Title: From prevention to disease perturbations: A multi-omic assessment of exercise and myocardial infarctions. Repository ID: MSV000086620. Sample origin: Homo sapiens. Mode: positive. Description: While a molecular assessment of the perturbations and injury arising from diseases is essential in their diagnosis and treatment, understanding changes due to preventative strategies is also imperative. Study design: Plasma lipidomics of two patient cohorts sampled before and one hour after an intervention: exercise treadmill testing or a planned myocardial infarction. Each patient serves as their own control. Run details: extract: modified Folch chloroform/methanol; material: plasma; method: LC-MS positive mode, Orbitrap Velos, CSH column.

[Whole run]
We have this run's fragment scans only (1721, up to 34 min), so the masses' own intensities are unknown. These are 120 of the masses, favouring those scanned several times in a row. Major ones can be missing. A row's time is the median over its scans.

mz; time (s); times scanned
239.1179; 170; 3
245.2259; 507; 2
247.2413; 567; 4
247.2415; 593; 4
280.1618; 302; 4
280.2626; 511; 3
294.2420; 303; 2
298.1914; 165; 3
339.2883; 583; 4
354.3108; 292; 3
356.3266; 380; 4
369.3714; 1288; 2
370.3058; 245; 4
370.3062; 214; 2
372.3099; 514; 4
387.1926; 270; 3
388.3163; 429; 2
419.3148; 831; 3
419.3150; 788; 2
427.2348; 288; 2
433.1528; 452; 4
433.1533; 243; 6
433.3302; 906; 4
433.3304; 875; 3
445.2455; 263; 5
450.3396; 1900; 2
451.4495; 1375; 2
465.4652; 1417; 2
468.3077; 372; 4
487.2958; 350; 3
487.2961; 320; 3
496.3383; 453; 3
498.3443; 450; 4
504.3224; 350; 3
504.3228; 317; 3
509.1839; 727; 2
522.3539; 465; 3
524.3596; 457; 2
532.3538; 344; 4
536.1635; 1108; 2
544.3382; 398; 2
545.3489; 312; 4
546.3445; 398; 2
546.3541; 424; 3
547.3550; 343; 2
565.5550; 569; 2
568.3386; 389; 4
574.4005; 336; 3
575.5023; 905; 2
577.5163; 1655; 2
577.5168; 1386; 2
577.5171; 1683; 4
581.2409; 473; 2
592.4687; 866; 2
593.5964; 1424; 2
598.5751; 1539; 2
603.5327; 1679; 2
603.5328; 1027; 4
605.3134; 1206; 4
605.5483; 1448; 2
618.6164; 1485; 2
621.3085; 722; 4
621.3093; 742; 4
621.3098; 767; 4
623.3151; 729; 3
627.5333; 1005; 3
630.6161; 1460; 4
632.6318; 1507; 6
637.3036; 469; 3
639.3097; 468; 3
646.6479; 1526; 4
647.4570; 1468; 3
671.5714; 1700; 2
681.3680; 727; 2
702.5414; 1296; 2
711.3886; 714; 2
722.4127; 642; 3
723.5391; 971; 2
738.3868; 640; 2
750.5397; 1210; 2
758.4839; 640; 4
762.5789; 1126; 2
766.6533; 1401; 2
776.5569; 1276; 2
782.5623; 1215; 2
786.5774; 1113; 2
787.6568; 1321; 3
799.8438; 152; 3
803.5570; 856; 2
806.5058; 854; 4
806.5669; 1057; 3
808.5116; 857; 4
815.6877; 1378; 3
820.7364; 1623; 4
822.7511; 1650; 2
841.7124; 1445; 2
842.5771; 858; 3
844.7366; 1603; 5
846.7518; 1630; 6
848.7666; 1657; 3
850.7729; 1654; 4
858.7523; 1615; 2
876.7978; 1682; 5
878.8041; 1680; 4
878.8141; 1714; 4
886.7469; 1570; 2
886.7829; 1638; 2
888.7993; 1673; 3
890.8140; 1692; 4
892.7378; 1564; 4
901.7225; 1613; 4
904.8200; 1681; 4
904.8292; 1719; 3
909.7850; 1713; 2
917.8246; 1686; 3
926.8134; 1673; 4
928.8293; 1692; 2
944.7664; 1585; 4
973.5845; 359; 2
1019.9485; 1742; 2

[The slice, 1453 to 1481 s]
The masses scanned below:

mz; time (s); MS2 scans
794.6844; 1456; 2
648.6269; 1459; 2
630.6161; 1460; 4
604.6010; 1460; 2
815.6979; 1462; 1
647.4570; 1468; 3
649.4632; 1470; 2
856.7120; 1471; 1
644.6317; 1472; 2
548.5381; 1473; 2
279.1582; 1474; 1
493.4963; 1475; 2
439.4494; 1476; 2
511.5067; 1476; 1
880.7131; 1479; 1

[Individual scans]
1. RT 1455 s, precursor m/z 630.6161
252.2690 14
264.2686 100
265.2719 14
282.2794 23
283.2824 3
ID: ceramide; Cer 18:1;O2/24:1; C42H81NO3; [M+H-H2O]+.
Assigned peaks:
252.2690 = C17H34N+
264.2686 = C18H34N+
282.2794 = C18H36NO+

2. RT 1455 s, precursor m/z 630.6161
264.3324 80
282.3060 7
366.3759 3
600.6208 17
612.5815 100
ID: Tentatively the lipid Cer 42:2;O2 (C42H81NO3, [M+H-H2O]+). This scan alone may not settle the call. Estimated probability 0.63.
Assigned peaks:
612.5815 = C42H76O2+•

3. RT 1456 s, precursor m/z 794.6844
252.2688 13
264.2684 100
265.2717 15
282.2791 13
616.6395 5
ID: Likely formula C48H93NO8 ([M+H-H2O]+, ion C48H92NO7+). Estimated probability 0.99. Likely class: Sphingolipids.
Assigned peaks:
252.2688 = C17H34N+
264.2684 = C18H34N+
282.2791 = C18H36NO+
616.6395 = C42H82NO+

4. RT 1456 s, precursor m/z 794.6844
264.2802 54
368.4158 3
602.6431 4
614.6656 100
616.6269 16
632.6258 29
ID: Ion formula C48H92NO7+; adduct and structure open. This scan alone may not settle the call.

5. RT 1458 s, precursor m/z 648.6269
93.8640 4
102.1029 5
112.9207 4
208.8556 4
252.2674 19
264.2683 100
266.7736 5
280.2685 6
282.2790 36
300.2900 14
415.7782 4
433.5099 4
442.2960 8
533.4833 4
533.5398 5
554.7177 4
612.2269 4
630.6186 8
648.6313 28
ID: Comes out with scan 1, and the two masses fit one molecule, C42H81NO3, as [M+H-H2O]+ there and [M+H]+ here. Lipid: Cer 18:1;O2/24:1 (C42H81NO3, [M+H]+). Double-bond positions are not determined.
Assigned peaks:
252.2674 = C17H34N+
264.2683 = C18H34N+
282.2790 = C18H36NO+
300.2900 = C18H38NO2+
630.6186 = C42H80NO2+ (loss of H2O)
648.6313 = C42H82NO3+ (precursor)

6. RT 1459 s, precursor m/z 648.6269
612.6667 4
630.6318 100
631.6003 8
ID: Appears at about the same time as scan 1, and together they fit one molecule, C42H81NO3, as [M+H-H2O]+ there and [M+H]+ here. That would make the ion C42H82NO3+.

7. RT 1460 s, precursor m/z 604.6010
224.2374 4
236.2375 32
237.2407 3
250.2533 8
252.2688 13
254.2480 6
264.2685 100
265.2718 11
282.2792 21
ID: Level 3: Cer 40:1;O2 | C40H79NO3 | [M+H-H2O]+.
Assigned peaks:
236.2375 = C16H30N+
250.2533 = C17H32N+
252.2688 = C17H34N+
254.2480 = C16H32NO+
264.2685 = C18H34N+
282.2792 = C18H36NO+

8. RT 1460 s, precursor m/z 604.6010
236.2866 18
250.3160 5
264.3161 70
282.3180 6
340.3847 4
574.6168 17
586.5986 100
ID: Ion formula C40H78NO2+; adduct and structure open. This scan alone may not settle the call. Some main peaks are unassigned, so the spectrum may be mixed.

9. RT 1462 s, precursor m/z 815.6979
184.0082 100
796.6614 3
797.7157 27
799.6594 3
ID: Best ion formula, uncertain: C47H96N2O6P+. This scan alone may not settle the call.

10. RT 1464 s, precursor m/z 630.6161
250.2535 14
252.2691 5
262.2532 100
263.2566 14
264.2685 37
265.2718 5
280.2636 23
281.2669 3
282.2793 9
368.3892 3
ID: [M+H-H2O]+ of Cer 42:2;O2, C42H81NO3 (rule-based lipid annotation). Only the total of carbons and double bonds is known.
Assigned peaks:
250.2535 = C17H32N+
252.2691 = C17H34N+
262.2532 = C18H32N+
264.2685 = C18H34N+
280.2636 = C18H34NO+
282.2793 = C18H36NO+

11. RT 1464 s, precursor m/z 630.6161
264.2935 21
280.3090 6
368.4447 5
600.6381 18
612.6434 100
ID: Best ion formula, uncertain: C42H80NO2+. This scan alone may not settle the call. Some main peaks are unassigned, so the spectrum may be mixed.

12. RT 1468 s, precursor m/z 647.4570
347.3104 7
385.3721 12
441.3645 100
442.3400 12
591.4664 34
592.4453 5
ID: [M+H]+ of C42H63O3P; best candidate, uncertain: Irgafos 168, CC(C)(C)c1ccc(OP(Oc2ccc(C(C)(C)C)cc2C(C)(C)C)Oc2ccc(C(C)(C)C)cc2C(C)(C)C)c(C(C)(C)C)c1. Estimated probability 0.53. Likely class: Benzene and substituted derivatives. This scan alone may not settle the call.
Chance of each structure for C42H63O3P [M+H]+:
0.53 Irgafos 168, CC(C)(C)c1ccc(OP(Oc2ccc(C(C)(C)C)cc2C(C)(C)C)Oc2ccc(C(C)(C)C)cc2C(C)(C)C)c(C(C)(C)C)c1
0.03 tris(3,5-ditert-butylphenyl) phosphite, CC(C)(C)c1cc(OP(Oc2cc(C(C)(C)C)cc(C(C)(C)C)c2)Oc2cc(C(C)(C)C)cc(C(C)(C)C)c2)cc(C(C)(C)C)c1
0.44 something else

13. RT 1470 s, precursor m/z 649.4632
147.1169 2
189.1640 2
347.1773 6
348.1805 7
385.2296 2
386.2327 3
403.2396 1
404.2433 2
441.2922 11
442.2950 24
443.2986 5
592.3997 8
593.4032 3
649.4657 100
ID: Best ion formula, uncertain: C42H64O3P+. What was isolated is the M+2 isotope of that ion.

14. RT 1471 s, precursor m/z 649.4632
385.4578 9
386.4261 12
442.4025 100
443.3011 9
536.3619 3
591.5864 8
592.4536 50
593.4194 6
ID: Ion formula C42H64O3P+; adduct and structure open. What was isolated is the M+2 isotope of that ion.

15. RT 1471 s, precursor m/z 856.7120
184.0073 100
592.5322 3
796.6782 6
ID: Best ion formula, uncertain: C50H99NO7P+. This scan alone may not settle the call. Estimated probability 0.77.

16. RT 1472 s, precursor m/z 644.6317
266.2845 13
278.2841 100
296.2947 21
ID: Ion formula C43H82NO2+; adduct and structure open. Estimated probability 1.00. Likely class: Sphingolipids.
Assigned peaks:
266.2845 = C18H36N+
278.2841 = C19H36N+
296.2947 = C19H38NO+

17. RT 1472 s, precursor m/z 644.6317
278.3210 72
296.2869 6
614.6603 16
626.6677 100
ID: Ion formula C43H82NO2+; adduct and structure open. This scan alone may not settle the call. Some main peaks are unassigned, so the spectrum may be mixed.

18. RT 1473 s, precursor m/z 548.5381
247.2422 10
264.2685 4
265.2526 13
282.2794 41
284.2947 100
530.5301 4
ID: Likely formula C36H69NO2 ([M+H]+, ion C36H70NO2+). Estimated probability 0.94. Likely class: Fatty Acyls.
Chance of each structure for C36H69NO2 [M+H]+:
0.48 N-[(Z)-octadec-9-enoyl]octadecanamide, CCCCCCCCC=CCCCCCCCC(=O)NC(=O)CCCCCCCCCCCCCCCCC
0.52 something else
Assigned peaks:
247.2422 = C18H31+
265.2526 = C18H33O+
282.2794 = C18H36NO+
284.2947 = C18H38NO+
530.5301 = C36H68NO+ (loss of H2O)

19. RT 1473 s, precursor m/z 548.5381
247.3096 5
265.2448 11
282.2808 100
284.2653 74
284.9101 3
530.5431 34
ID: Ion formula C36H70NO2+; adduct and structure open. This scan alone may not settle the call. Some main peaks are unassigned, so the spectrum may be mixed.

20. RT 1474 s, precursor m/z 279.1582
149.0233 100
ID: Likely formula C16H22O4 ([M+H]+, ion C16H23O4+). This scan alone may not settle the call. Estimated probability 0.81.
Chance of each structure for C16H22O4 [M+H]+:
0.25 Dibutyl phthalate, CCCCOC(=O)c1ccccc1C(=O)OCCCC
0.07 Diisobutyl phthalate, CC(C)COC(=O)c1ccccc1C(=O)OCC(C)C
0.05 Octyl hydrogen phthalate, CCCCCCCCOC(=O)c1ccccc1C(=O)O
0.63 something else
Assigned peaks:
149.0233 = C8H5O3+

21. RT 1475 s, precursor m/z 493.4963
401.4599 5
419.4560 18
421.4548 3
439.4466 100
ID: Best ion formula, uncertain: C33H65O2+. This scan alone may not settle the call.

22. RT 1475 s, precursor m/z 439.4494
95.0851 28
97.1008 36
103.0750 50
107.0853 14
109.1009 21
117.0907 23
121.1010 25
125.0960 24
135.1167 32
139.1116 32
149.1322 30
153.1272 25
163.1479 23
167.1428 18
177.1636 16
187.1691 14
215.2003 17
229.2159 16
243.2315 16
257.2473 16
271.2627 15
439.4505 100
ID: Ion formula C29H59O2+; adduct and structure open. Estimated probability 0.95.
Assigned peaks:
95.0851 = C7H11+
97.1008 = C7H13+
103.0750 = C5H11O2+
107.0853 = C8H11+
109.1009 = C8H13+
117.0907 = C6H13O2+
121.1010 = C9H13+
125.0960 = C8H13O+
135.1167 = C10H15+
139.1116 = C9H15O+
149.1322 = C11H17+
153.1272 = C10H17O+
163.1479 = C12H19+
167.1428 = C11H19O+
177.1636 = C13H21+
187.1691 = C11H23O2+
215.2003 = C13H27O2+
229.2159 = C14H29O2+
243.2315 = C15H31O2+
257.2473 = C16H33O2+
271.2627 = C17H35O2+
439.4505 = C29H59O2+ (precursor)

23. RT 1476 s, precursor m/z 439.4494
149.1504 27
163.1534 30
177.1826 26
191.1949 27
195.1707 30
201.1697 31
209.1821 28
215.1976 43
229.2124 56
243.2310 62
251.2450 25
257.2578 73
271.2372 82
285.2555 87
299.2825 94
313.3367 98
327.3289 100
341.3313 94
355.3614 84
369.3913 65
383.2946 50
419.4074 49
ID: Ion formula C29H59O2+; adduct and structure open. This scan alone may not settle the call. Some main peaks are unassigned, so the spectrum may be mixed.

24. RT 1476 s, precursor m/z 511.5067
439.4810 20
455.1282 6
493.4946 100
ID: Best ion formula, uncertain: C33H67O3+. This scan alone may not settle the call.

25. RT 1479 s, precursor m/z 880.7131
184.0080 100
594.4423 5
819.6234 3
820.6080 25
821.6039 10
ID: Tentatively the lipid PC 44:2 (C52H100NO8P, [M+H-H2O]+). Estimated probability 0.58.

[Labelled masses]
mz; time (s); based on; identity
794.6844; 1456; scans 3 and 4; probably C48H93NO8 [M+H-H2O]+
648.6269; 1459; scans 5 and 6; Cer 18:1;O2/24:1, C42H81NO3 [M+H]+
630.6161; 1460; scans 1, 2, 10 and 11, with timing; probably [M+H-H2O]+ of the molecule that gives 648.6269 (Cer 18:1;O2/24:1)
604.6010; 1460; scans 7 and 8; Cer 40:1;O2, C40H79NO3 [M+H-H2O]+
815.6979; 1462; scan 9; tentatively C47H96N2O6P+
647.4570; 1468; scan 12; tentatively Irgafos 168, C42H63O3P [M+H]+, usually a lab contaminant
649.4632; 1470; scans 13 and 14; perhaps an isotope peak of C42H64O3P+
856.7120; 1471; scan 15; tentatively C50H99NO7P+
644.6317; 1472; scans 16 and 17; C43H82NO2+
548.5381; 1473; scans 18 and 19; probably C36H69NO2 [M+H]+
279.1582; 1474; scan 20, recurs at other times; probably C16H22O4 [M+H]+ (perhaps background, or a peak's tail)
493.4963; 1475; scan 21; tentatively C33H65O2+
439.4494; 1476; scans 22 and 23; C29H59O2+
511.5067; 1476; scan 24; tentatively C33H67O3+
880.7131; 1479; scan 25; tentatively PC 44:2, C52H100NO8P [M+H-H2O]+

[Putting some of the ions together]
- At 1459 s, 2 masses probably come from one molecule, Cer 18:1;O2/24:1 (C42H81NO3): 648.6269 [M+H]+ and 630.6161 [M+H-H2O]+.